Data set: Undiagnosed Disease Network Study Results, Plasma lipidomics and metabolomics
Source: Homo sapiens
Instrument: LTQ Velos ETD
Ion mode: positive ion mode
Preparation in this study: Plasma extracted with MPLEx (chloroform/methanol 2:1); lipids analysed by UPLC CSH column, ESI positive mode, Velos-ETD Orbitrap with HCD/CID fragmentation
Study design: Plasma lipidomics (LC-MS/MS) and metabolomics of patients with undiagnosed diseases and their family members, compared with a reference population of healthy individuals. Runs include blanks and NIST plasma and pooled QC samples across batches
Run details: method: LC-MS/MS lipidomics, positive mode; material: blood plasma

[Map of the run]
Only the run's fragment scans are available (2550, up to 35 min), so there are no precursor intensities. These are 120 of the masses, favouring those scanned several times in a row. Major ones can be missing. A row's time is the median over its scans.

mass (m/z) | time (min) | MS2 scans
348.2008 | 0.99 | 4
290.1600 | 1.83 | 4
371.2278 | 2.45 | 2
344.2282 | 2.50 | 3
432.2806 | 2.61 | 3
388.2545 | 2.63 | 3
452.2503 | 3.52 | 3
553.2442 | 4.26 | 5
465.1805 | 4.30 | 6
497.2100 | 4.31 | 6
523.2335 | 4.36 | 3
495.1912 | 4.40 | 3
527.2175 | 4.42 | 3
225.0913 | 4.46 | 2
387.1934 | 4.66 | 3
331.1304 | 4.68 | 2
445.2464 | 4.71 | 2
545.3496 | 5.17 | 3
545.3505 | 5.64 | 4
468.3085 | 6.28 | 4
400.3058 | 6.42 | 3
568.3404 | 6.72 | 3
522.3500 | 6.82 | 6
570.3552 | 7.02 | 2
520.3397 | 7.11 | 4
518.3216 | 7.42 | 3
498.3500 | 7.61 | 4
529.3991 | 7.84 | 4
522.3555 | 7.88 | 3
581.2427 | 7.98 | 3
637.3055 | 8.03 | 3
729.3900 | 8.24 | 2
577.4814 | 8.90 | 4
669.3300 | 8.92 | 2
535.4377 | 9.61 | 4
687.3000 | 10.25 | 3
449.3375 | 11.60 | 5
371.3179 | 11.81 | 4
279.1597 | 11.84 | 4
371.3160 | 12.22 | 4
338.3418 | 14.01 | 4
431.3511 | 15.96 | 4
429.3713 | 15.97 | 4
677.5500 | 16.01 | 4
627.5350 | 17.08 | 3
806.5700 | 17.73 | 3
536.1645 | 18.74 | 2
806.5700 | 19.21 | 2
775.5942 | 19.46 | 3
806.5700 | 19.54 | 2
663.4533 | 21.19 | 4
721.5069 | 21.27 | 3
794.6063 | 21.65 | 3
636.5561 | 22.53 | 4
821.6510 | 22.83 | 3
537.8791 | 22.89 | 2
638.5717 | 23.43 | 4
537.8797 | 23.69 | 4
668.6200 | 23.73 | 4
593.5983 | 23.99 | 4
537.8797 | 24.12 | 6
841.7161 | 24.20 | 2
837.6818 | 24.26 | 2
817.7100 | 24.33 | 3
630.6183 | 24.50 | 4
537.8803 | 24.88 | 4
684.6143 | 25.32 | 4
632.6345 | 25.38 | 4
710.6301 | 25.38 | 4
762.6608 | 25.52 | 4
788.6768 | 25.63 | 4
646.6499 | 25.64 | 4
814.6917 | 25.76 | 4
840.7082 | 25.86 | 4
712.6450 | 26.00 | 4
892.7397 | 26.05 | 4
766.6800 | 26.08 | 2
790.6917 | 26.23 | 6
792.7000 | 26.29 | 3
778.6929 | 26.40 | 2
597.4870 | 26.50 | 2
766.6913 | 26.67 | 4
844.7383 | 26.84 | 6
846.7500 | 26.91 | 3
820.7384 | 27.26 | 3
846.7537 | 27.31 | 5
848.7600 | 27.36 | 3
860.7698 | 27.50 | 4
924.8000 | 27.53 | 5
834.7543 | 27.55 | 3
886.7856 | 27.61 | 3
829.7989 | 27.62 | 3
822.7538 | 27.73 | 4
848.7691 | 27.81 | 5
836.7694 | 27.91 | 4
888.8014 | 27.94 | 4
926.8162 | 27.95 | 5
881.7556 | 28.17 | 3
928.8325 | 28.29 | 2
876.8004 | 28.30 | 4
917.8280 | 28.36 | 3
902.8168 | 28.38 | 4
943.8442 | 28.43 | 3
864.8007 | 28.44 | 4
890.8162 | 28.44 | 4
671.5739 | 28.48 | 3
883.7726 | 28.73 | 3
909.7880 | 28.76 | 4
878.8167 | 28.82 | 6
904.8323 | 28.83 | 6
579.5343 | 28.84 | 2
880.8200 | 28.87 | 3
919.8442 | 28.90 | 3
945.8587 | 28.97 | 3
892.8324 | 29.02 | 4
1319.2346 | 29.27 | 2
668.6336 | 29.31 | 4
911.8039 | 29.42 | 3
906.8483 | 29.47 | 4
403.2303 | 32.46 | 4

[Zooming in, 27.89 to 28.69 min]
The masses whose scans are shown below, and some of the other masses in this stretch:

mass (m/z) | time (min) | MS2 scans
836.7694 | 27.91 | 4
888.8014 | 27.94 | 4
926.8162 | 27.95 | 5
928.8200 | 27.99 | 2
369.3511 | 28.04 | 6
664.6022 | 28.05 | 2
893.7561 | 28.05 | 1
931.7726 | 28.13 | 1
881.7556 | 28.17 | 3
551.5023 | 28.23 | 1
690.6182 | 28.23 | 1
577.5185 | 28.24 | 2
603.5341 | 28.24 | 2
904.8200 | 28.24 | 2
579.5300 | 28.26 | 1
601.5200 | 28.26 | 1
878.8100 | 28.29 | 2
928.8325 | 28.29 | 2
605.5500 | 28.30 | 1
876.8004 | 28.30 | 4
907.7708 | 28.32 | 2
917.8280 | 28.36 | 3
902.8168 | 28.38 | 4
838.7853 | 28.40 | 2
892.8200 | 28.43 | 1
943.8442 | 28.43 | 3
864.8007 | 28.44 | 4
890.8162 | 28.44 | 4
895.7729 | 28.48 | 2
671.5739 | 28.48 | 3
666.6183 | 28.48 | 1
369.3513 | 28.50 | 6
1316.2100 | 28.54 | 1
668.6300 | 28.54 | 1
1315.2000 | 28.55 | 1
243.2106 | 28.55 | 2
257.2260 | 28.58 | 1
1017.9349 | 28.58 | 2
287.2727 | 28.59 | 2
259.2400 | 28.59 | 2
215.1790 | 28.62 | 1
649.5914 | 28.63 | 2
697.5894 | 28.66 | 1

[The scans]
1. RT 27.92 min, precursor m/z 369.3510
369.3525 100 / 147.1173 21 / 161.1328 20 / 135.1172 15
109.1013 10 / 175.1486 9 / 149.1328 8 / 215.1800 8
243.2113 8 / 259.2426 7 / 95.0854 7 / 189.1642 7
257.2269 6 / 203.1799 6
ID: Ion formula C27H45+; adduct and structure open.
Peaks: 369.3525: precursor; 259.2426: C19H31+; 257.2269: C19H29+; 243.2113: C18H27+; 215.1800: C16H23+; 203.1799: C15H23+; 189.1642: C14H21+; 175.1486: C13H19+; 161.1328: C12H17+; 149.1328: C11H17+; 147.1173: C11H15+; 135.1172: C10H15+; 109.1013: C8H13+; 95.0854: C7H11+

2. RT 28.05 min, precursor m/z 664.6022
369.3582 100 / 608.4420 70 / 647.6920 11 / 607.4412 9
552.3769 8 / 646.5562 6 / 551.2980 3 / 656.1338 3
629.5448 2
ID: Tentative composition C45H78NO2+.

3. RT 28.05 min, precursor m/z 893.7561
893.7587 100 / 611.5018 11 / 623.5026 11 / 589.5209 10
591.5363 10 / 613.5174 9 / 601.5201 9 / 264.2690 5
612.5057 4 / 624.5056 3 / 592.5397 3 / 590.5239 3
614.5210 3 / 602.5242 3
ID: C56H102NaO6+; most likely C56H102O6 as [M+Na]+. No structure assigned.
Peaks: 893.7587: precursor; 623.5026: C39H68NaO4+; 591.5363: C38H71O4+; 589.5209: C38H69O4+

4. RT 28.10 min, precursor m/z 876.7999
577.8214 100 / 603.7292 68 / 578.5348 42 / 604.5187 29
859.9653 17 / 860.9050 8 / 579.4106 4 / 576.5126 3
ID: Tentative composition C55H106NO6+. Some main peaks are unassigned, so the spectrum may be mixed.

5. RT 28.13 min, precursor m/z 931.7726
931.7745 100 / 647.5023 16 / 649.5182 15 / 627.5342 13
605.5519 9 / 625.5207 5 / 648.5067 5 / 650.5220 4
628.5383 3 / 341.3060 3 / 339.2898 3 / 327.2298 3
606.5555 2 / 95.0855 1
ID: C59H104NaO6+; most likely C59H104O6 as [M+Na]+. No structure assigned.
Peaks: 931.7745: precursor; 647.5023: C41H68NaO4+; 625.5207: C41H69O4+; 605.5519: C39H73O4+; 341.3060: C21H41O3+; 339.2898: C21H39O3+; 327.2298: C20H32NaO2+; 95.0855: C7H11+

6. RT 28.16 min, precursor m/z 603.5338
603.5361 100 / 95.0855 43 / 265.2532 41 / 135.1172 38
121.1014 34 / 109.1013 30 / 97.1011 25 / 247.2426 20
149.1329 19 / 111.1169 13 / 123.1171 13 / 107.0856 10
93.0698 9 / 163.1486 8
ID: Ion formula C39H71O4+; adduct and structure open.
Peaks: 603.5361: precursor; 265.2532: C18H33O+; 247.2426: C18H31+; 163.1486: C12H19+; 149.1329: C11H17+; 135.1172: C10H15+; 123.1171: C9H15+; 121.1014: C9H13+; 111.1169: C8H15+; 109.1013: C8H13+; 107.0856: C8H11+; 97.1011: C7H13+; 95.0855: C7H11+; 93.0698: C7H9+

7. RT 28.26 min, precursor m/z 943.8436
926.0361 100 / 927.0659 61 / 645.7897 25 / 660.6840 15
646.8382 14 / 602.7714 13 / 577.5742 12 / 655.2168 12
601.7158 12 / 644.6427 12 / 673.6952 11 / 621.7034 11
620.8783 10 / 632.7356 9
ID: Tentative composition C59H111N2O6+. This ion alone may not settle the call.

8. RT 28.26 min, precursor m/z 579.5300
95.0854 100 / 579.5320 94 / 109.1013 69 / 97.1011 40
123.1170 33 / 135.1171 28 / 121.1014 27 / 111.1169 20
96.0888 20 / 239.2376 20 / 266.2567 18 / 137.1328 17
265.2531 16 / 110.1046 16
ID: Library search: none. No confident formula. Small ions: 137.1328 C10H17+, 135.1171 C10H15+, 123.1170 C9H15+, 121.1014 C9H13+, 111.1169 C8H15+, 109.1013 C8H13+, 97.1011 C7H13+, 95.0854 C7H11+.

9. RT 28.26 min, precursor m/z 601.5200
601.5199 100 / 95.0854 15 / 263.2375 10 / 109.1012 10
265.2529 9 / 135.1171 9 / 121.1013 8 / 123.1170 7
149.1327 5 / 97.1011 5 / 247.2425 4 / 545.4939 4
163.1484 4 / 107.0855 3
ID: C39H69O4+; most likely C39H70O5 as [M+H-H2O]+. No structure assigned.
Peaks: 601.5199: precursor; 545.4939: C36H65O3+ (loss of C3H4O); 265.2529: C18H33O+; 263.2375: C18H31O+; 247.2425: C18H31+; 163.1484: C12H19+; 149.1327: C11H17+; 135.1171: C10H15+; 123.1170: C9H15+; 121.1013: C9H13+; 109.1012: C8H13+; 107.0855: C8H11+; 97.1011: C7H13+; 95.0854: C7H11+

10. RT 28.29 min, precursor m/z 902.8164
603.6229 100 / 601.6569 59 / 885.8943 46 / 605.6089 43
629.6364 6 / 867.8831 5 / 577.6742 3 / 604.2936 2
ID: Tentative composition C57H108NO6+.

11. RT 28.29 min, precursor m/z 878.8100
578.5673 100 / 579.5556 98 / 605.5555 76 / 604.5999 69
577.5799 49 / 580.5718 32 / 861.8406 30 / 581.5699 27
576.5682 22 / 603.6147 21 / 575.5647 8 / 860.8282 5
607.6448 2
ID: Tentative composition C55H106NO6+. The selected precursor is its M+2 isotope peak.

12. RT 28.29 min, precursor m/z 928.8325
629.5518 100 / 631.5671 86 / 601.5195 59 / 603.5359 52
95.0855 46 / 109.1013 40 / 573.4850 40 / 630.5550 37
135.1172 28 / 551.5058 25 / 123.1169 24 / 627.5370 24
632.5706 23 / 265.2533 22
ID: triacylglycerol; TG 56:4; C59H106O6; [M+NH4]+. Only the total of carbons and double bonds is known.
Peaks: 631.5671: C41H75O4+; 629.5518: C41H73O4+; 627.5370: C41H71O4+; 603.5359: C39H71O4+; 601.5195: C39H69O4+; 573.4850: C37H65O4+; 551.5058: C35H67O4+; 265.2533: C18H33O+; 135.1172: C10H15+; 123.1169: C9H15+; 109.1013: C8H13+; 95.0855: C7H11+

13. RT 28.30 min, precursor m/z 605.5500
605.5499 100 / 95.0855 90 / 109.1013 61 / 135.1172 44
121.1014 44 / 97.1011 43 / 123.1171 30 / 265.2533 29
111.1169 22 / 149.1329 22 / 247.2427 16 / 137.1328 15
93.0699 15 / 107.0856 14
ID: Ion formula C39H73O4+; adduct and structure open. Class: Glycerolipids.
Peaks: 605.5499: precursor; 265.2533: C18H33O+; 247.2427: C18H31+; 149.1329: C11H17+; 137.1328: C10H17+; 135.1172: C10H15+; 123.1171: C9H15+; 121.1014: C9H13+; 111.1169: C8H15+; 109.1013: C8H13+; 107.0856: C8H11+; 97.1011: C7H13+; 95.0855: C7H11+; 93.0699: C7H9+

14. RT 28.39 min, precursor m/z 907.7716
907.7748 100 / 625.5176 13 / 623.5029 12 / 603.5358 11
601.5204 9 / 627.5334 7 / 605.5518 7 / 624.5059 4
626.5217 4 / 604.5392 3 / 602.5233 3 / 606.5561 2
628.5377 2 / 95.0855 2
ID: C57H104NaO6+; most likely C57H104O6 as [M+Na]+. No structure assigned. Class: Glycerolipids.
Peaks: 907.7748: precursor; 623.5029: C39H68NaO4+; 605.5518: C39H73O4+; 95.0855: C7H11+

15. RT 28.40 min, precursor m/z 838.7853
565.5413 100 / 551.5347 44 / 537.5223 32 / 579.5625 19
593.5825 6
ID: Ion formula C52H104NO6+; adduct and structure open. Class: Glycerolipids.
Peaks: 537.5223: C35H69O3+

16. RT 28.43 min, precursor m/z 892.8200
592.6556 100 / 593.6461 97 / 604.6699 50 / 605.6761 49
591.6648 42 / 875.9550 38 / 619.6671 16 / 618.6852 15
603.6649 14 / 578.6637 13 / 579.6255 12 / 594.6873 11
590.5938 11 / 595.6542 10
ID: Tentative composition C56H108NO6+. The selected precursor is its M+2 isotope peak.

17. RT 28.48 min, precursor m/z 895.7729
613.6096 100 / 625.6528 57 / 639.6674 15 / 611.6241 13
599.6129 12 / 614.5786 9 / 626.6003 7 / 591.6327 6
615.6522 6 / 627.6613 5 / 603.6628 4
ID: Ion formula C56H104NaO6+; adduct and structure open. This scan alone may not settle the call.

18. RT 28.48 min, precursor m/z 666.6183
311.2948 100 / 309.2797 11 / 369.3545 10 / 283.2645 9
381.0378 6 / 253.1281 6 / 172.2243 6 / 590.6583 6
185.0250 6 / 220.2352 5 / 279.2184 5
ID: C45H80NO2+; most likely C45H76O2 as [M+NH4]+. No structure assigned.
Peaks: 311.2948: C20H39O2+; 309.2797: C20H37O2+; 283.2645: C18H35O2+

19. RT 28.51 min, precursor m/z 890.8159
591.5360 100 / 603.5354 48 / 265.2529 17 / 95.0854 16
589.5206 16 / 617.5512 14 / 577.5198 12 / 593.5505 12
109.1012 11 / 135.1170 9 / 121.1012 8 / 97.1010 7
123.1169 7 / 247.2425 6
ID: Level 3: TG 53:2 | C56H104O6 | [M+NH4]+. Sum composition; the individual chains are not resolved.
Peaks: 617.5512: C40H73O4+; 603.5354: C39H71O4+; 593.5505: C38H73O4+; 591.5360: C38H71O4+; 589.5206: C38H69O4+; 577.5198: C37H69O4+; 265.2529: C18H33O+; 247.2425: C18H31+; 135.1170: C10H15+; 123.1169: C9H15+; 121.1012: C9H13+; 109.1012: C8H13+; 97.1010: C7H13+; 95.0854: C7H11+

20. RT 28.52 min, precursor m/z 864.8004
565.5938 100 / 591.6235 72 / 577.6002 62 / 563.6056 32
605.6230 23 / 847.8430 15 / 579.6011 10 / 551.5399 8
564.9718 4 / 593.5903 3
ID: Ion formula C54H106NO6+; adduct and structure open. This scan alone may not settle the call.

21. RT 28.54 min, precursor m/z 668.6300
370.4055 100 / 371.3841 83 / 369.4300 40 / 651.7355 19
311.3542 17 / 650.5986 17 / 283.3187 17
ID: Tentative composition C45H82NO2+. This scan alone may not settle the call.

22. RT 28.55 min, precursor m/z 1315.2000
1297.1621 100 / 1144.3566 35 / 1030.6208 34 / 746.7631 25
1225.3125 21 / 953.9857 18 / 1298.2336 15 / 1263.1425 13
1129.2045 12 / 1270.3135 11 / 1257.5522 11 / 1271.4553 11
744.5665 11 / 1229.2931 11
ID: Tentative composition C90H156NO4+. This ion alone may not settle the call.

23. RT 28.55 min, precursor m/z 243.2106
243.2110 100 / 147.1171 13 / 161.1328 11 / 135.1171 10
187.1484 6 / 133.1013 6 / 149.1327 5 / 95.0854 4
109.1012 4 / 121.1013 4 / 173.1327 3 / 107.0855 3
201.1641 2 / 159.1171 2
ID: Ion formula C18H27+; adduct and structure open.
Peaks: 243.2110: precursor; 201.1641: C15H21+ (loss of C3H6); 187.1484: C14H19+ (loss of C4H8); 173.1327: C13H17+ (loss of C5H10); 161.1328: C12H17+ (loss of C6H10); 159.1171: C12H15+ (loss of C6H12); 149.1327: C11H17+ (loss of C7H10); 147.1171: C11H15+ (loss of C7H12); 135.1171: C10H15+; 133.1013: C10H13+; 121.1013: C9H13+; 109.1012: C8H13+; 107.0855: C8H11+; 95.0854: C7H11+

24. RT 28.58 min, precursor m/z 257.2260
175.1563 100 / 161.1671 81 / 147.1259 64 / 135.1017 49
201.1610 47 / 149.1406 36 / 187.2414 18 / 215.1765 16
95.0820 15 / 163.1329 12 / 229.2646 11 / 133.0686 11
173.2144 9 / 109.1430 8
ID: Ion formula C19H29+; adduct and structure open. This scan alone may not settle the call. Some main peaks are unassigned, so the spectrum may be mixed.

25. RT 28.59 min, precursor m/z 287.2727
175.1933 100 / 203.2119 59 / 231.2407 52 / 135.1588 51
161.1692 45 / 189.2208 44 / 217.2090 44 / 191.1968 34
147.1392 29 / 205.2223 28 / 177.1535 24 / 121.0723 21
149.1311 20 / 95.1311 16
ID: Ion formula C21H35+; adduct and structure open. This scan alone may not settle the call. Some main peaks are unassigned, so the spectrum may be mixed.

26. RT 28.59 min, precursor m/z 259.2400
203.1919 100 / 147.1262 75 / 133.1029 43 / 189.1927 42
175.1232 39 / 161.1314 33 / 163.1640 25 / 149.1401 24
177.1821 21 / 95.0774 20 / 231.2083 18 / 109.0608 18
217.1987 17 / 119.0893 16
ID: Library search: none. No confident formula. Neutral losses: C2H4 to 231.2083.

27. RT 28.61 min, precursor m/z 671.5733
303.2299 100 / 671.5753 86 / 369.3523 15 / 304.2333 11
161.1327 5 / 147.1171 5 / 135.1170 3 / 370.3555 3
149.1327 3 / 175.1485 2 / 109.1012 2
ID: Appears at about the same time as scan 18, and the two masses fit one molecule, C45H76O2, as [M+NH4]+ there and [M+Na]+ here. C45H76O2, [M+Na]+: CE 18:2 or an isomer (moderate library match). The chain is known only by its carbons and double bonds. Class: cholesteryl ester.
Peaks: 671.5753: precursor; 369.3523: C27H45+; 303.2299: C18H32NaO2+; 161.1327: C12H17+

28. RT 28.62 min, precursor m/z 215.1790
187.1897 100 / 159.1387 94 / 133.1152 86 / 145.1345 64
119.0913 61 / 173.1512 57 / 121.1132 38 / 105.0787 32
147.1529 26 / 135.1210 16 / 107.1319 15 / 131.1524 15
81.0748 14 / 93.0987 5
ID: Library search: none. No confident formula.

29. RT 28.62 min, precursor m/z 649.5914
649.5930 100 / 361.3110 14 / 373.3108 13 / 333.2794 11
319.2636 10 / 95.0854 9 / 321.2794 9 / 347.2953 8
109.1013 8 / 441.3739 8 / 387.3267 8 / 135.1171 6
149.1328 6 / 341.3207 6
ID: A weak lead: CE 18:2, C45H76O2, [M+H]+.
Peaks: 649.5930: precursor; 441.3739: C30H49O2+; 387.3267: C26H43O2+; 373.3108: C25H41O2+; 361.3110: C24H41O2+; 347.2953: C23H39O2+; 341.3207: C25H41+; 333.2794: C22H37O2+; 321.2794: C21H37O2+; 319.2636: C21H35O2+; 149.1328: C11H17+; 135.1171: C10H15+; 109.1013: C8H13+; 95.0854: C7H11+

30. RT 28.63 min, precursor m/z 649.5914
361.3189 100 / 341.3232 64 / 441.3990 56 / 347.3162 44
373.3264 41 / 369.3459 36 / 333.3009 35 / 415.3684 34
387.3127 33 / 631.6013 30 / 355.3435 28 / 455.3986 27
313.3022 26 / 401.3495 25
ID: Tentative composition C45H77O2+. This scan alone may not settle the call. Some main peaks are unassigned, so the spectrum may be mixed.

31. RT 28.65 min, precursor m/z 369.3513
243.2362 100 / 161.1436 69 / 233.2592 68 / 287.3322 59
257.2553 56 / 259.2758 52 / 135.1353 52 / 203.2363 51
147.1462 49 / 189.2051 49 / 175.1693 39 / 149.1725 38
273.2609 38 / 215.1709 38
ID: Ion formula C27H45+; adduct and structure open. This scan alone may not settle the call. Some main peaks are unassigned, so the spectrum may be mixed.

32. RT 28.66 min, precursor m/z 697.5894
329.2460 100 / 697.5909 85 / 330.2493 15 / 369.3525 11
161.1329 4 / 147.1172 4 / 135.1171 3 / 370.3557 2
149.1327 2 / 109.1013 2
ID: C47H78NaO2+; most likely C47H78O2 as [M+Na]+. No structure assigned. Class: Steroids and steroid derivatives.
Peaks: 697.5909: precursor; 369.3525: C27H45+

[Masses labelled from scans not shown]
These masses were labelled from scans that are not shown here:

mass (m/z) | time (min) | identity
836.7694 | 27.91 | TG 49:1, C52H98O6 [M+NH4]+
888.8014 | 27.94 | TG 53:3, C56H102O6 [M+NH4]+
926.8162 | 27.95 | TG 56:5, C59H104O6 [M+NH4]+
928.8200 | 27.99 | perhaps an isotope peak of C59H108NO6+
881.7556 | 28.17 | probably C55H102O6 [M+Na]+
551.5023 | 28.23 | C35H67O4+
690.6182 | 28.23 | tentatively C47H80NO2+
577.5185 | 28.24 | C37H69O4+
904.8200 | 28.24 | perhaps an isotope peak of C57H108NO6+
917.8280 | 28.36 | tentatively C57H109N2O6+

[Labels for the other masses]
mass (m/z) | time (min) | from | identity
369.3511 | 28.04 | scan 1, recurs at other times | C27H45+ (perhaps background, or a peak's tail)
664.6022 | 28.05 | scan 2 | tentatively C45H78NO2+
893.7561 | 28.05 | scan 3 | probably C56H102O6 [M+Na]+
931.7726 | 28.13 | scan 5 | probably C59H104O6 [M+Na]+
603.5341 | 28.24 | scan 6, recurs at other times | C39H71O4+ (perhaps background, or a peak's tail)
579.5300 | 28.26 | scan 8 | unknown
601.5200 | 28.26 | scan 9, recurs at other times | probably C39H70O5 [M+H-H2O]+ (perhaps background, or a peak's tail)
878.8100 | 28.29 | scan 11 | perhaps an isotope peak of C55H106NO6+
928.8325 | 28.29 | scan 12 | TG 56:4, C59H106O6 [M+NH4]+
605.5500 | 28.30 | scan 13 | C39H73O4+
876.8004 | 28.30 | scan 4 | tentatively C55H106NO6+ (the spectrum may be mixed)
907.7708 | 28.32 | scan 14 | probably C57H104O6 [M+Na]+
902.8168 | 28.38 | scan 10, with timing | probably [M+NH4]+ of the molecule that gives 907.7708 (C57H104O6)
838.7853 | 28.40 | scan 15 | C52H104NO6+
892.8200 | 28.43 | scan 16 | perhaps an isotope peak of C56H108NO6+
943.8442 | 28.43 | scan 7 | tentatively C59H111N2O6+
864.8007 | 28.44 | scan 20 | probably C54H106NO6+
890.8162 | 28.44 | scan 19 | TG 53:2, C56H104O6 [M+NH4]+
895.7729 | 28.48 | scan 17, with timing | probably [M+Na]+ of the molecule that gives 890.8162 (TG 53:2)
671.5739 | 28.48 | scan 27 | tentatively CE 18:2 or an isomer, C45H76O2 [M+Na]+
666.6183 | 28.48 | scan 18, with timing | probably [M+NH4]+ of the molecule that gives 671.5739 (tentatively CE 18:2 or an isomer)
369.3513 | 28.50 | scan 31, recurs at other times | probably C27H45+ (the spectrum may be mixed) (perhaps background, or a peak's tail)
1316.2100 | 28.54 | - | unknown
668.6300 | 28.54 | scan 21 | tentatively C45H82NO2+
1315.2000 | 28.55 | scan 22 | tentatively C90H156NO4+
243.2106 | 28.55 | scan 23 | C18H27+
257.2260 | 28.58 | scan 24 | probably C19H29+ (the spectrum may be mixed)
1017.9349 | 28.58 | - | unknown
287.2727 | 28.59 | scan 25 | probably C21H35+ (the spectrum may be mixed)
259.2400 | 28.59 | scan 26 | unknown
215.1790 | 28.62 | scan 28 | unknown
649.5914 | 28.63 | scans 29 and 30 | tentatively CE 18:2, C45H76O2 [M+H]+
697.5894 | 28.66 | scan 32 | probably C47H78O2 [M+Na]+

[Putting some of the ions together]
- At 28.32 min, 2 masses probably come from one molecule, C57H104O6: 907.7708 [M+Na]+ and 902.8168 [M+NH4]+.
- At 28.44 min, 2 masses probably come from one molecule, TG 53:2 (C56H104O6): 890.8162 [M+NH4]+ and 895.7729 [M+Na]+.
- At 28.48 min, 2 masses probably come from one molecule, tentatively CE 18:2 or an isomer (C45H76O2): 671.5739 [M+Na]+ and 666.6183 [M+NH4]+.